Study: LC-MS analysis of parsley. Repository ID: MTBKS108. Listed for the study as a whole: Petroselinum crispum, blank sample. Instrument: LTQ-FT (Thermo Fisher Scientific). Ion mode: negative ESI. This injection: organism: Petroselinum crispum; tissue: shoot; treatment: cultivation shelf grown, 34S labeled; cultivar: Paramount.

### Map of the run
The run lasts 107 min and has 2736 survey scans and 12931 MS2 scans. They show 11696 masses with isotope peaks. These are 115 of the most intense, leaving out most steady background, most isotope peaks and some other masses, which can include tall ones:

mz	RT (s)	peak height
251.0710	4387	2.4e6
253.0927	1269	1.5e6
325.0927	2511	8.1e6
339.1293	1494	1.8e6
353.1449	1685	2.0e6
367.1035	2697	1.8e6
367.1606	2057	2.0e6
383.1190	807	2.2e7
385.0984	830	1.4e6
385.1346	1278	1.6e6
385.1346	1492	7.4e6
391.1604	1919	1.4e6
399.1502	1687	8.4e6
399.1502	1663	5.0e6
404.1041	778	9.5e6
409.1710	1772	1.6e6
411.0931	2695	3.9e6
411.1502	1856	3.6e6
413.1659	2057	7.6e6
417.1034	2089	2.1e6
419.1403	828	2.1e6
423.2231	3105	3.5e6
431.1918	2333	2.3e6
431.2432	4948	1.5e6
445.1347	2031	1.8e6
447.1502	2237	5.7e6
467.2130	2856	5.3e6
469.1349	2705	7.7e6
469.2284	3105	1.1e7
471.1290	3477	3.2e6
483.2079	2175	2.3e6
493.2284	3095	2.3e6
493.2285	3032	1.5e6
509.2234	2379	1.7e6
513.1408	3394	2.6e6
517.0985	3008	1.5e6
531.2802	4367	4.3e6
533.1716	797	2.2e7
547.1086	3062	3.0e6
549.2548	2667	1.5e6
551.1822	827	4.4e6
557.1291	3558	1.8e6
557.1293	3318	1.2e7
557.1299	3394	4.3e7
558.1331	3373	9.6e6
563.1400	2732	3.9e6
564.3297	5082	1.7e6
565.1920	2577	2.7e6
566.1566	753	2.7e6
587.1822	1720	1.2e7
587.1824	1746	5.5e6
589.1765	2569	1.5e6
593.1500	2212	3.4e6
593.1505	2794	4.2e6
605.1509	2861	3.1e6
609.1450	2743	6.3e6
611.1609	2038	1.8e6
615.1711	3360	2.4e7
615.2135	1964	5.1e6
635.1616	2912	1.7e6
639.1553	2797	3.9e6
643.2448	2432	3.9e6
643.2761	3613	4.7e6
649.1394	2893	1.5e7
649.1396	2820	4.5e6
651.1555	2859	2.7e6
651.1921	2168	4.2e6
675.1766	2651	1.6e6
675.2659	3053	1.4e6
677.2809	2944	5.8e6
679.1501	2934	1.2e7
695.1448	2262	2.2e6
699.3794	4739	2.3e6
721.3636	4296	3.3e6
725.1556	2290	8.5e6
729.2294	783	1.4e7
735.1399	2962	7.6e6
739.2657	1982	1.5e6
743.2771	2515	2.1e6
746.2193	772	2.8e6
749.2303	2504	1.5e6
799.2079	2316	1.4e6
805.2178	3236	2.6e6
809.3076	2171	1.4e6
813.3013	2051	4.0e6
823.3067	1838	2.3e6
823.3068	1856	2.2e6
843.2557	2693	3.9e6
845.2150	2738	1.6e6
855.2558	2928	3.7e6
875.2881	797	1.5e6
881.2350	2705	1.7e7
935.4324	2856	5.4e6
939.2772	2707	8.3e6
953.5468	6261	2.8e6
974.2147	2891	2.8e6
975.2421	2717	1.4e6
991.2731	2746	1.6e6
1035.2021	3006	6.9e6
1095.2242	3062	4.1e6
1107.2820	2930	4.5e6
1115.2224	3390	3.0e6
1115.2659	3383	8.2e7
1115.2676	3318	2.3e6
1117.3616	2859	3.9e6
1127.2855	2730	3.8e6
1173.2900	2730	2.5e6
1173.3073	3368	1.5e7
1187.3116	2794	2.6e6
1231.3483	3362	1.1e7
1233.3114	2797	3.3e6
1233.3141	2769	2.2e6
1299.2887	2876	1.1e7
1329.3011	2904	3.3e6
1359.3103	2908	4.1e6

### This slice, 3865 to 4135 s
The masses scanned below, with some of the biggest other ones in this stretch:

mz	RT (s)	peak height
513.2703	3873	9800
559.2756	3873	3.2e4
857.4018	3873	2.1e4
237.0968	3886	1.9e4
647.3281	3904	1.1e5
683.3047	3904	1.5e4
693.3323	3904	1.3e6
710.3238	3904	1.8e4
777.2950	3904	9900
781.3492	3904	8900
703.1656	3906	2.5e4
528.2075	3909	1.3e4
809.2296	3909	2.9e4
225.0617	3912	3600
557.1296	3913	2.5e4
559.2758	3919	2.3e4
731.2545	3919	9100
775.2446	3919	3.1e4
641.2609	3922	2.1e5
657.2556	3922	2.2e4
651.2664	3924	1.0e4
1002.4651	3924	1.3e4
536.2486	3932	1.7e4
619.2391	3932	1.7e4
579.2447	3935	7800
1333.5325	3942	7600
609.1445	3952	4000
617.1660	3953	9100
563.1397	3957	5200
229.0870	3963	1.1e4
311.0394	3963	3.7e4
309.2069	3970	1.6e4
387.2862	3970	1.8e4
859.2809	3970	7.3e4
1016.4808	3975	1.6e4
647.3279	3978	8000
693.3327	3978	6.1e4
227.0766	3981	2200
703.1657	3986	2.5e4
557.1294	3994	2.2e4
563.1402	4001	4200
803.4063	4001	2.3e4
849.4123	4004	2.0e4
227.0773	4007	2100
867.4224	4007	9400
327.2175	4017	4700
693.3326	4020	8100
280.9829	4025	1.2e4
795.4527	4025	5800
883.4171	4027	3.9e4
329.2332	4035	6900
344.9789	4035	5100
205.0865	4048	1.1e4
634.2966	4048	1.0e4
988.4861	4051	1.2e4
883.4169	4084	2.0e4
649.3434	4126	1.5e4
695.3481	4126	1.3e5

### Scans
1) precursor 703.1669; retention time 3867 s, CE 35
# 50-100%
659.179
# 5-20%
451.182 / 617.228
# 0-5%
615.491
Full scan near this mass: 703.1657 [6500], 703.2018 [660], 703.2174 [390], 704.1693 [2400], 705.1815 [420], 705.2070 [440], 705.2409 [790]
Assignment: Mass differences fit CO2 to 659.179. Tentative formulas, best first: C22H40O23P-, score 0.18.

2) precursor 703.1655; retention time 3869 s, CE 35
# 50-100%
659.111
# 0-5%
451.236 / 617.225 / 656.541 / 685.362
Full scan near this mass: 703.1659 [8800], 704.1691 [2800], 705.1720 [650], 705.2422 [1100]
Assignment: C29H33F2N2O14S- fits the precursor's mass; [M-H]- of C29H34F2N2O14S. Structure not assigned.
Assigned peaks: 659.111 C27H27F2NO14S-•

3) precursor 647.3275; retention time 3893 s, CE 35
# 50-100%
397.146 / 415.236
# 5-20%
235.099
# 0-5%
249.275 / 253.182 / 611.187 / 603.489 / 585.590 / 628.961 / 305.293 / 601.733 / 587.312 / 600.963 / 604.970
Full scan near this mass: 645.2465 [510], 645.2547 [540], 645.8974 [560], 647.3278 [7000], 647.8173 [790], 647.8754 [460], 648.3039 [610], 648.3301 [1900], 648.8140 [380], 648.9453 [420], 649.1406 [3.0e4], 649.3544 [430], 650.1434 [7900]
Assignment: Tentative formulas, best first: C25H52N4O13P-, score 0.50.

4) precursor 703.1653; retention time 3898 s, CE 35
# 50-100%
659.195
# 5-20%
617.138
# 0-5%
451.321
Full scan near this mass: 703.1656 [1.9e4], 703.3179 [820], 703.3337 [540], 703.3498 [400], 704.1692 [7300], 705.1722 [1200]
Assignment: Tentative formulas, best first: C28H35N2O17S-, score 0.46.

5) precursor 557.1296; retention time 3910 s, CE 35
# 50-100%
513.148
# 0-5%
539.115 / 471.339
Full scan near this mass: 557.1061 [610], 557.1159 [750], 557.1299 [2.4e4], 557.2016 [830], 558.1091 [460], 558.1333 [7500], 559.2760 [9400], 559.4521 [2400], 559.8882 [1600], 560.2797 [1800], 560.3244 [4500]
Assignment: C20H21F3N8O6P- fits the precursor's mass; [M-H]- of C20H22F3N8O6P. Structure not assigned.

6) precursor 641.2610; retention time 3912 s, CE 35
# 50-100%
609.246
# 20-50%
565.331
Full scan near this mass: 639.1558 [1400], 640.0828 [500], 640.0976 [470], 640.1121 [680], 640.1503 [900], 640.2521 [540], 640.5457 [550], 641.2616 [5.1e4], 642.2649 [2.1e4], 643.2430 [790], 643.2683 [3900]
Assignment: Best ion formula, uncertain: C35H37N4O8-.

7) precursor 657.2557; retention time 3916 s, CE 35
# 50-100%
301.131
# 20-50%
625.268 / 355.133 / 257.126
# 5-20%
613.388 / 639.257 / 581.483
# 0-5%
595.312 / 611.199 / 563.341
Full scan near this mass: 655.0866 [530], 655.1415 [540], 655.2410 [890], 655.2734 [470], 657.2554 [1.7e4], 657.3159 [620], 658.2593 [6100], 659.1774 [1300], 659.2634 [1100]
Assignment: Tentative formulas, best first: C35H37N4O9-, score 0.11.

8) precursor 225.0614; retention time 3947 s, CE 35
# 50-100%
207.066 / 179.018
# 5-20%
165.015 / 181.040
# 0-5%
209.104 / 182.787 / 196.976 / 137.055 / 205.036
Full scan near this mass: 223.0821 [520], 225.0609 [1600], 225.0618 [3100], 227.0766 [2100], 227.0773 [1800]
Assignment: Best ion formula, uncertain: C7H13O8-. Some main peaks are unassigned, so the spectrum may be mixed.

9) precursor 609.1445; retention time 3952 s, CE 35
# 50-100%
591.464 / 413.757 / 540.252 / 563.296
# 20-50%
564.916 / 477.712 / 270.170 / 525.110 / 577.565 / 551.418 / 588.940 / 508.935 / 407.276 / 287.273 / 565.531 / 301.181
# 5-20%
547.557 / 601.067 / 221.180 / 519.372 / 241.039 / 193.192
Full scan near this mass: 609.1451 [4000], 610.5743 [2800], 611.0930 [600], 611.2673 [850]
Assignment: Best ion formula, uncertain: C27H29O16-. Some main peaks are unassigned, so the spectrum may be mixed.

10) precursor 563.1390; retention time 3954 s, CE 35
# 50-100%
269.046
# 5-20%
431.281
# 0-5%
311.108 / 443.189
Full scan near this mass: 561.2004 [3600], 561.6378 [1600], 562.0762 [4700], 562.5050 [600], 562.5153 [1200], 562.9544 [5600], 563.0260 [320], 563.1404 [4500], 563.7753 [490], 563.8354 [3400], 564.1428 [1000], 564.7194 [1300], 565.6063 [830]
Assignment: Best ion formula, uncertain: C26H27O14-. The spectrum may be mixed.
Ranked candidates for C26H28O14 [M-H]-: Apiin, O=c1cc(-c2ccc(O)cc2)oc2cc(OC3OC(CO)C(O)C(O)C3OC3OCC(O)(CO)C3O)cc(O)c12, p=0.13; none of these, p=0.87
Assigned peaks: 269.046 C15H9O5-

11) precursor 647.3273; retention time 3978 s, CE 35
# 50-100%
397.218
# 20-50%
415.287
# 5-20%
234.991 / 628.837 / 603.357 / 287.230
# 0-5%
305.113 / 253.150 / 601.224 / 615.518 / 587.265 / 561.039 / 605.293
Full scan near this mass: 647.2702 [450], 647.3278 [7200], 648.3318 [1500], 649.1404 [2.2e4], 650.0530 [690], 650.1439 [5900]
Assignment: Tentative formulas, best first: C39H46F3N2OS-, score 0.28.

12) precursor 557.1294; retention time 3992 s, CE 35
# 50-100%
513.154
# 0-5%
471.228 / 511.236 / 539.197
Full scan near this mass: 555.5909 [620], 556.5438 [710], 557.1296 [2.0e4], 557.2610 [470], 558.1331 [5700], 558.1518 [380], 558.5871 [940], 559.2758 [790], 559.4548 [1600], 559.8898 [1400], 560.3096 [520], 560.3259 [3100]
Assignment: No annotation.

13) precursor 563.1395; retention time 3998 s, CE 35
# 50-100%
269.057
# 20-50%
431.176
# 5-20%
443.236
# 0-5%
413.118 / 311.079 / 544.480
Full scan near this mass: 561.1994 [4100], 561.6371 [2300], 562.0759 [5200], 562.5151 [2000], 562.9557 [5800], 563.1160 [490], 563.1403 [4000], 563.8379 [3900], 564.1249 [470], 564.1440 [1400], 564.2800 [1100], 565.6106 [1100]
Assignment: Ion formula C26H27O14-; adduct and structure open. A better scan would help confirm this. Some main peaks are unassigned, so the spectrum may be mixed. The spectrum may be mixed.

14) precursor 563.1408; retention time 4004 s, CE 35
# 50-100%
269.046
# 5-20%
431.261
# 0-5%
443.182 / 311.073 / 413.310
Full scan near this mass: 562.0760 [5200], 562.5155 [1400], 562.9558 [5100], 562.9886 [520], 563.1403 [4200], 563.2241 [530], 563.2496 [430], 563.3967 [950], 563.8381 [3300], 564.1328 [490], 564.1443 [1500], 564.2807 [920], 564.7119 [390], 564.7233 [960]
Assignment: Ion C26H27O14-, likely [M-H]- of C26H28O14; structure open.
Ranked candidates for C26H28O14 [M-H]-: Apiin, O=c1cc(-c2ccc(O)cc2)oc2cc(OC3OC(CO)C(O)C(O)C3OC3OCC(O)(CO)C3O)cc(O)c12, p=0.20; 7-O-[beta-arabinopyranosyl-(1->6)-glucosyl]apigenin, O=c1cc(-c2ccc(O)cc2)oc2cc(OC3OC(COC4OCC(O)C(O)C4O)C(O)C(O)C3O)cc(O)c12, p=0.03; none of these, p=0.77
Assigned peaks: 269.046 C15H9O5-

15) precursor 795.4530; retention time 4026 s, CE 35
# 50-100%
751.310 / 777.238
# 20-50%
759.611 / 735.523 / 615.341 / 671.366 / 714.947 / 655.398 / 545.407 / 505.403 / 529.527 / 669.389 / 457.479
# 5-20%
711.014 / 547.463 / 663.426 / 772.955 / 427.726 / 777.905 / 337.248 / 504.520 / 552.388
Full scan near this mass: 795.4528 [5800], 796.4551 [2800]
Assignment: Best ion formula, uncertain: C42H67O14-. Some main peaks are unassigned, so the spectrum may be mixed.

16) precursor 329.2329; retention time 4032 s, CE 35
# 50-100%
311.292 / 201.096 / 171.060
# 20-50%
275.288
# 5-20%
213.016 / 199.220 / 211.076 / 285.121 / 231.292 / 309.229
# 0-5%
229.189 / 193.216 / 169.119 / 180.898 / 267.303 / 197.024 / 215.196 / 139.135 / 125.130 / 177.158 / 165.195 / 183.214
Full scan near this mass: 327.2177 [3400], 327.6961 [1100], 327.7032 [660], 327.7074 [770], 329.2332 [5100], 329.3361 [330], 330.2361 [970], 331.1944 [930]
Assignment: Best ion formula, uncertain: C18H33O5-. Some main peaks are unassigned, so the spectrum may be mixed.

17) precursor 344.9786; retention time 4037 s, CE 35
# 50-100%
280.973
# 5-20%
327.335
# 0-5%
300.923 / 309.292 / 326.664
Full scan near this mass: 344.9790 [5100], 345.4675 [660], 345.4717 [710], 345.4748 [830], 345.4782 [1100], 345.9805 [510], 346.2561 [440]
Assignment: Tentative formulas, best first: C16H11BrClN2-, score 0.08.

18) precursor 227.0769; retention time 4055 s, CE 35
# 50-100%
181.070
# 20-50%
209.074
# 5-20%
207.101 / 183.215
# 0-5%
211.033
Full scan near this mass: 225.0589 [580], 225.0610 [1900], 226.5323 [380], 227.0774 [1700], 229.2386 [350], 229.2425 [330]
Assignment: Best ion formula, uncertain: C7H15O8-.

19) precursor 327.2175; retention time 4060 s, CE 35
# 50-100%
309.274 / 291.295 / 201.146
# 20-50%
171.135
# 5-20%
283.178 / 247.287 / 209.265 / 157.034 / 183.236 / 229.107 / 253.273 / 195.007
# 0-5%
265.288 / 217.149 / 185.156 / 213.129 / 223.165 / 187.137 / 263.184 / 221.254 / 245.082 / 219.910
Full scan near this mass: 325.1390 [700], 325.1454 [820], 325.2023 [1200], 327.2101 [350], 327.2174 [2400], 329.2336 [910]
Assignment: Best ion formula, uncertain: C18H31O5-. Some main peaks are unassigned, so the spectrum may be mixed.

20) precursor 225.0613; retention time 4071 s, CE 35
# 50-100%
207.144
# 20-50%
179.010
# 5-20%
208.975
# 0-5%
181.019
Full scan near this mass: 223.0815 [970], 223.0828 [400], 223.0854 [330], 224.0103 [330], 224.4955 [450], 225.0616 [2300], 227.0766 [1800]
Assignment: Ion formula C7H13O8-; adduct and structure open. A better scan would help confirm this. Some main peaks are unassigned, so the spectrum may be mixed.

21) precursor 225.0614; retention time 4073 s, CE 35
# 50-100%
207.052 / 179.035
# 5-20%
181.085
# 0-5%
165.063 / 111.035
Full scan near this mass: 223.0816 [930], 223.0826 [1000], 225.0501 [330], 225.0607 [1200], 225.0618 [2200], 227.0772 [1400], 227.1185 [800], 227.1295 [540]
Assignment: Ion formula C7H13O8-; adduct and structure open.
Assigned peaks: 207.052 C7H11O7- (H2O lost)

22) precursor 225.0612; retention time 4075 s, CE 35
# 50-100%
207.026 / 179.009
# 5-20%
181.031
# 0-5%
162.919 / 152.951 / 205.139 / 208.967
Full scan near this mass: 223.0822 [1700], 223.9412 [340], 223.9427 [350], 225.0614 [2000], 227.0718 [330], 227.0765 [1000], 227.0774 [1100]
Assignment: Ion formula C7H13O8-; adduct and structure open. A better scan would help confirm this. Some main peaks are unassigned, so the spectrum may be mixed.

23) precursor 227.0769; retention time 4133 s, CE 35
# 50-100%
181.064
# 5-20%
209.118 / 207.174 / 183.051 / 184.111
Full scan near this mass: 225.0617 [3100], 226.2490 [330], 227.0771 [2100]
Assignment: Best ion formula, uncertain: C7H15O8-. Some main peaks are unassigned, so the spectrum may be mixed.

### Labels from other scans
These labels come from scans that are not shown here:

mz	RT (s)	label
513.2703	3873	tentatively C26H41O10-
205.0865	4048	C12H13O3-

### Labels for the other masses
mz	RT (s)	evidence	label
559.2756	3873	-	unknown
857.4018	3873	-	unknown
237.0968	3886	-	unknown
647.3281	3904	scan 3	unknown
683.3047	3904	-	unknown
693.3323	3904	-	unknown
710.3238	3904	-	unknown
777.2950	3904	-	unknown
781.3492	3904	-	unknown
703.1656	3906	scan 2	probably C29H34F2N2O14S [M-H]-
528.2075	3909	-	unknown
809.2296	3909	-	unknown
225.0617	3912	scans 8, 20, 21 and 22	tentatively C7H13O8- (the spectrum may be mixed)
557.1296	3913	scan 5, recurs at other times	probably C20H22F3N8O6P [M-H]- (perhaps background, or a peak's tail)
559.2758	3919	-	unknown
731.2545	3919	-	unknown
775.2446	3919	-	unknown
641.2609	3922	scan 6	tentatively C35H37N4O8-
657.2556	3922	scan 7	unknown
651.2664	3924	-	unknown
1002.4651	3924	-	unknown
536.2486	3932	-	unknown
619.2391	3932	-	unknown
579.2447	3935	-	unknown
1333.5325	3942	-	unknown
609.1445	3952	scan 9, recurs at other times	tentatively C27H29O16- (the spectrum may be mixed) (perhaps background, or a peak's tail)
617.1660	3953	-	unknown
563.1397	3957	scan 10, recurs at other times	tentatively C26H27O14- (the spectrum may be mixed) (perhaps background, or a peak's tail)
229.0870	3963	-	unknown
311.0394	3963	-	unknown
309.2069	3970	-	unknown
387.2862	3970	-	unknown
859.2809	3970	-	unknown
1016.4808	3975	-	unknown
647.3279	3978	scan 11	unknown
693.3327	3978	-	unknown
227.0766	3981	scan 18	tentatively C7H15O8-
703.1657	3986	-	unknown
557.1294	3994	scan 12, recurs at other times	unknown (perhaps background, or a peak's tail)
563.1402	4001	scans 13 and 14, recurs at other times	probably C26H28O14 [M-H]- (perhaps background, or a peak's tail)
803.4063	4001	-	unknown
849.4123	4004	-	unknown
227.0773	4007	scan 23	tentatively C7H15O8- (the spectrum may be mixed)
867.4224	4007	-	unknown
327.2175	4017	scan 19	tentatively C18H31O5- (the spectrum may be mixed)
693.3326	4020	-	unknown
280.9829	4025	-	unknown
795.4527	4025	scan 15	tentatively C42H67O14- (the spectrum may be mixed)
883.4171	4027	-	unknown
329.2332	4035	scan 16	tentatively C18H33O5- (the spectrum may be mixed)
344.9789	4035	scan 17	unknown
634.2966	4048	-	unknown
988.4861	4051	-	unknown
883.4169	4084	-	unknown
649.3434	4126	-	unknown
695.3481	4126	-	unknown